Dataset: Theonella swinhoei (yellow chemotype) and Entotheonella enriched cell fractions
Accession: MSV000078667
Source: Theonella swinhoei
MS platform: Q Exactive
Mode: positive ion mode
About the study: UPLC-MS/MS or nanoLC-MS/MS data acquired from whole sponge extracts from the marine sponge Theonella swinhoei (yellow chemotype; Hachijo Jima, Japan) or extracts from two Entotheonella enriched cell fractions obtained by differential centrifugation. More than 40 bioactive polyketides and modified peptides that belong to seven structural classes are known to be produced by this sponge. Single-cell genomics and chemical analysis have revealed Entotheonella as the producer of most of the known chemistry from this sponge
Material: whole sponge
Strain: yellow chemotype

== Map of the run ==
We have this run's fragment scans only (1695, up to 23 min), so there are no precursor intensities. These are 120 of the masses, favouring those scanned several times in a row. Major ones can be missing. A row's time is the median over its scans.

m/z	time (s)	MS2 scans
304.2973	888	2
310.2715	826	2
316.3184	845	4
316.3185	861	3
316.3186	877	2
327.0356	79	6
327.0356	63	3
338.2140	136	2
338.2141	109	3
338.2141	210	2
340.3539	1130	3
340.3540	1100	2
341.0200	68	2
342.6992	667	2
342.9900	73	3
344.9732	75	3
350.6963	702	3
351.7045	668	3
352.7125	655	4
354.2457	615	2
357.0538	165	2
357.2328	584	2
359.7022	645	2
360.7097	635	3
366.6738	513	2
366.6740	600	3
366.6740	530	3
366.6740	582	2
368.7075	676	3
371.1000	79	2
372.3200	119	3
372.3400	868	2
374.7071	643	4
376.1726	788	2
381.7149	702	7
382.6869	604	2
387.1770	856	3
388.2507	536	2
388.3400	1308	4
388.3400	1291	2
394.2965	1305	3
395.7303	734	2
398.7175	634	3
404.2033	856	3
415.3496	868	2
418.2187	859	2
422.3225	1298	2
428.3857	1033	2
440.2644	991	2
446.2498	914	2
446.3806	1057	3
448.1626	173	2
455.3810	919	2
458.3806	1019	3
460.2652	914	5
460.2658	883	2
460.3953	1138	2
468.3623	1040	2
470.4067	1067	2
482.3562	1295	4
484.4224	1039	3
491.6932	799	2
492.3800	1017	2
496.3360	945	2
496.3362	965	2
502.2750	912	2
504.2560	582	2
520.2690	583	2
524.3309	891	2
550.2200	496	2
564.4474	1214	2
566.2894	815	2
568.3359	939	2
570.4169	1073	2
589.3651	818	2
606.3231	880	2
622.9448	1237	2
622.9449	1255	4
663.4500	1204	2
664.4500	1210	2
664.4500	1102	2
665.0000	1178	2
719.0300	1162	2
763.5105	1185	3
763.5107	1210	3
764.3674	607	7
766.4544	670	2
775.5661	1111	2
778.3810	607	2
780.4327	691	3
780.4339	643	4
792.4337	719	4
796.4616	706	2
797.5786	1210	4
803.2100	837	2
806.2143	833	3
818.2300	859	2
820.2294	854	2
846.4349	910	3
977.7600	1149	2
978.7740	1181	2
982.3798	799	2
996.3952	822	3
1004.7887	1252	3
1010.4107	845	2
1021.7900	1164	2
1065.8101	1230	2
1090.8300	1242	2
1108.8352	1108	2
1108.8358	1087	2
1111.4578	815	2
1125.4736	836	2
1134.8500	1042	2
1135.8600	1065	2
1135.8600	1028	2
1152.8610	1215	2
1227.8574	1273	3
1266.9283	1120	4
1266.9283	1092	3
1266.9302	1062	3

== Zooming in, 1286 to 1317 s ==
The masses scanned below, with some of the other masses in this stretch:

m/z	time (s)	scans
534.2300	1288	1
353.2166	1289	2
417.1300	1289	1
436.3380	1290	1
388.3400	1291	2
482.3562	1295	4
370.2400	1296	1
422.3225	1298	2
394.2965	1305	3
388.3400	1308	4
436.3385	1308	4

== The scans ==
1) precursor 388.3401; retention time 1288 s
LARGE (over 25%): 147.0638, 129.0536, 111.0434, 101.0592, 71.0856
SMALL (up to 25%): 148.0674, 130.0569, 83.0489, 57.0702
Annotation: Peaks explained: 147.0638 C6H11O4+, 129.0536 C6H9O3+. Di(2-ethylhexyl) adipate, CCCCC(CC)COC(=O)CCCCC(=O)OCC(CC)CCCC or a close isomer (C22H42O4, [M+NH4]+). Confidence 0.95.
Chance of each structure for C22H42O4 [M+NH4]+:
- 0.46 Di(2-ethylhexyl) adipate, CCCCC(CC)COC(=O)CCCCC(=O)OCC(CC)CCCC
- 0.54 something else

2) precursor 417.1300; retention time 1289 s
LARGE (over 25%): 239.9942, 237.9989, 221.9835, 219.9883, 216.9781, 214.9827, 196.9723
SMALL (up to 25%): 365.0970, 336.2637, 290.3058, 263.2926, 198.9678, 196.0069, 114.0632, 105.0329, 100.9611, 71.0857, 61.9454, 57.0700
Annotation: By mass alone: 71.0857 C5H11+, 57.0700 C4H9+. No formula scored well. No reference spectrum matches.

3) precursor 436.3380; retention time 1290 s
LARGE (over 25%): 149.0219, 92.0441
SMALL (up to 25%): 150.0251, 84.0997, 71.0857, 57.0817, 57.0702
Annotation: Assigned product ions: 149.0219 C8H5O3+, 71.0857 C5H11+, 57.0702 C4H9+. Likely Diisononyl phthalate, CC(C)CCCCCCOC(=O)c1ccccc1C(=O)OCCCCCCC(C)C or a close isomer (C26H42O4, [M+NH4]+). Confidence 0.84. Class: Benzene and substituted derivatives.
Chance of each structure for C26H42O4 [M+NH4]+:
- 0.39 Diisononyl phthalate, CC(C)CCCCCCOC(=O)c1ccccc1C(=O)OCCCCCCC(C)C
- 0.06 Bis(3,5,5-trimethylhexyl) phthalate, CC(CCOC(=O)c1ccccc1C(=O)OCCC(C)CC(C)(C)C)CC(C)(C)C
- 0.04 Dinonyl phthalate, CCCCCCCCCOC(=O)c1ccccc1C(=O)OCCCCCCCCC
- 0.51 something else

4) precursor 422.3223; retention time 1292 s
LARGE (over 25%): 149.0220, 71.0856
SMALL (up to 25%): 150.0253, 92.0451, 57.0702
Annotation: Fragments: 149.0220 C8H5O3+, 71.0856 C5H11+. Ion C25H44NO4+, likely [M+NH4]+ of C25H40O4; structure open. Confidence 0.91.

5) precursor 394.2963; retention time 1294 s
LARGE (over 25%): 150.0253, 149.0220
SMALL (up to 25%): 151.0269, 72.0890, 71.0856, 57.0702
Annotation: By mass alone: 71.0856 C5H11+, 57.0702 C4H9+. No formula scored well. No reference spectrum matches.

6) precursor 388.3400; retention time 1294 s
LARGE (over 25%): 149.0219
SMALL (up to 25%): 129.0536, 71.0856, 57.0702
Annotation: Fragment formulas: 71.0856 C5H11+, 57.0702 C4H9+. Ion formula C22H46NO4+; adduct and structure open.

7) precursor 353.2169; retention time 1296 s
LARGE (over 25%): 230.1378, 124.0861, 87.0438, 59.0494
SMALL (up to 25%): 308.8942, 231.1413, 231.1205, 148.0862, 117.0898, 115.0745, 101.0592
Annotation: Reads as magnesium adduct ion (MgC13H35N3O4S+). A better scan would help confirm this. Confidence 0.69.

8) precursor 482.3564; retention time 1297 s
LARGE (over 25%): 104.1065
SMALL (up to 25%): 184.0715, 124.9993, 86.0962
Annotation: Peaks explained: 184.0715 C5H15NO4P+, 104.1065 C5H14NO+. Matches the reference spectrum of LPC O-16:0: C24H52NO6P, ion [M+H]+. The spectrum gives chain length, not branching or attachment site.

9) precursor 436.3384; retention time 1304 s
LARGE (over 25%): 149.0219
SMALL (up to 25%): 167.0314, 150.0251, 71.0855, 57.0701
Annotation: Peaks explained: 149.0219 C8H5O3+, 71.0855 C5H11+, 57.0701 C4H9+. Ion C26H46NO4+, likely [M+NH4]+ of C26H42O4; structure open. Confidence 0.91.
Chance of each structure for C26H42O4 [M+NH4]+:
- 0.11 Dinonyl phthalate, CCCCCCCCCOC(=O)c1ccccc1C(=O)OCCCCCCCCC
- 0.05 Octyl decyl phthalate, CCCCCCCCCCOC(=O)c1ccccc1C(=O)OCCCCCCCC
- 0.04 1-O-heptyl 2-O-undecyl benzene-1,2-dicarboxylate, CCCCCCCCCCCOC(=O)c1ccccc1C(=O)OCCCCCCC
- 0.03 bis(2-ethylheptyl) benzene-1,2-dicarboxylate, CCCCCC(CC)COC(=O)c1ccccc1C(=O)OCC(CC)CCCCC
- 0.77 something else

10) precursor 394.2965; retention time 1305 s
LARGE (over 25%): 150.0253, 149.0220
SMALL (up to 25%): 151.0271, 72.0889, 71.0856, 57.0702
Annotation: By mass alone: 71.0856 C5H11+, 57.0702 C4H9+. No formula scored well. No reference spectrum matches.

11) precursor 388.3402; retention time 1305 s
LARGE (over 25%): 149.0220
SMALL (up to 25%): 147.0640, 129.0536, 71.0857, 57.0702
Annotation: Fragments: 147.0640 C6H11O4+, 129.0536 C6H9O3+, 71.0857 C5H11+, 57.0702 C4H9+. Ion formula C22H46NO4+; adduct and structure open.

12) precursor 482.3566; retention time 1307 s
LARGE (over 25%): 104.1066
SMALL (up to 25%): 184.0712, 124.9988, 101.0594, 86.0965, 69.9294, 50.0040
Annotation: Assigned ions: 184.0712 C5H15NO4P+, 124.9988 C2H6O4P+, 104.1066 C5H14NO+, 101.0594 C5H9O2+, 86.0965 C5H12N+. Probably LPC O-16:0, C24H52NO6P, as [M+H]+. Confidence 0.84.

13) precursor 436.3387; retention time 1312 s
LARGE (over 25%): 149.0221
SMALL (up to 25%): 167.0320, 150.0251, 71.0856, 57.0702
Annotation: Assigned ions: 167.0320 C8H7O4+, 149.0221 C8H5O3+, 71.0856 C5H11+, 57.0702 C4H9+. Ion C26H46NO4+, likely [M+NH4]+ of C26H42O4; structure open. Confidence 0.92.
Chance of each structure for C26H42O4 [M+NH4]+:
- 0.11 Dinonyl phthalate, CCCCCCCCCOC(=O)c1ccccc1C(=O)OCCCCCCCCC
- 0.05 Octyl decyl phthalate, CCCCCCCCCCOC(=O)c1ccccc1C(=O)OCCCCCCCC
- 0.04 1-O-heptyl 2-O-undecyl benzene-1,2-dicarboxylate, CCCCCCCCCCCOC(=O)c1ccccc1C(=O)OCCCCCCC
- 0.03 bis(2-ethylheptyl) benzene-1,2-dicarboxylate, CCCCCC(CC)COC(=O)c1ccccc1C(=O)OCC(CC)CCCCC
- 0.77 something else

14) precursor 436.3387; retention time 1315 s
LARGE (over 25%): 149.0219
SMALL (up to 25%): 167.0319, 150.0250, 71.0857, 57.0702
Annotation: Fragment formulas: 149.0219 C8H5O3+, 71.0857 C5H11+. Ion C26H46NO4+, likely [M+NH4]+ of C26H42O4; structure open. Confidence 0.92. Class: Benzene and substituted derivatives.
Chance of each structure for C26H42O4 [M+NH4]+:
- 0.11 Dinonyl phthalate, CCCCCCCCCOC(=O)c1ccccc1C(=O)OCCCCCCCCC
- 0.05 Octyl decyl phthalate, CCCCCCCCCCOC(=O)c1ccccc1C(=O)OCCCCCCCC
- 0.04 1-O-heptyl 2-O-undecyl benzene-1,2-dicarboxylate, CCCCCCCCCCCOC(=O)c1ccccc1C(=O)OCCCCCCC
- 0.03 bis(2-ethylheptyl) benzene-1,2-dicarboxylate, CCCCCC(CC)COC(=O)c1ccccc1C(=O)OCC(CC)CCCCC
- 0.77 something else

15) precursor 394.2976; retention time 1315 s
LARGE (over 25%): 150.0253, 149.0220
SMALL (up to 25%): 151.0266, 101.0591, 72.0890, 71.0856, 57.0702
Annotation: By mass alone: 101.0591 C5H9O2+, 71.0856 C5H11+, 57.0702 C4H9+. No formula scored well. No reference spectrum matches.

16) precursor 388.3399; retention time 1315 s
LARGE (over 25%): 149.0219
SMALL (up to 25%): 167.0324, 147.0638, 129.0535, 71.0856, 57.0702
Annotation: Assigned ions: 147.0638 C6H11O4+, 129.0535 C6H9O3+, 71.0856 C5H11+, 57.0702 C4H9+. Ion formula C22H46NO4+; adduct and structure open.

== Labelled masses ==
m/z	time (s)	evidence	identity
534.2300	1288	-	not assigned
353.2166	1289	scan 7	probably a magnesium adduct ion
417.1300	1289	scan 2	not assigned
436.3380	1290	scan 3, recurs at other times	likely Diisononyl phthalate or an isomer, C26H42O4 [M+NH4]+, usually a lab contaminant (perhaps background, or a peak's tail)
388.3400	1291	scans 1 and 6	Di(2-ethylhexyl) adipate or an isomer, C22H42O4 [M+NH4]+, usually a lab contaminant
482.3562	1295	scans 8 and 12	putatively LPC O-16:0, C24H52NO6P [M+H]+
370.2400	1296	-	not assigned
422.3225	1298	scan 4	probably C25H40O4 [M+NH4]+
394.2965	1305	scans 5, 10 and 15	not assigned
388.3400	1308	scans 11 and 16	probably C22H46NO4+
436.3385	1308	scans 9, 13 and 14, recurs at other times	probably C26H42O4 [M+NH4]+ (perhaps background, or a peak's tail)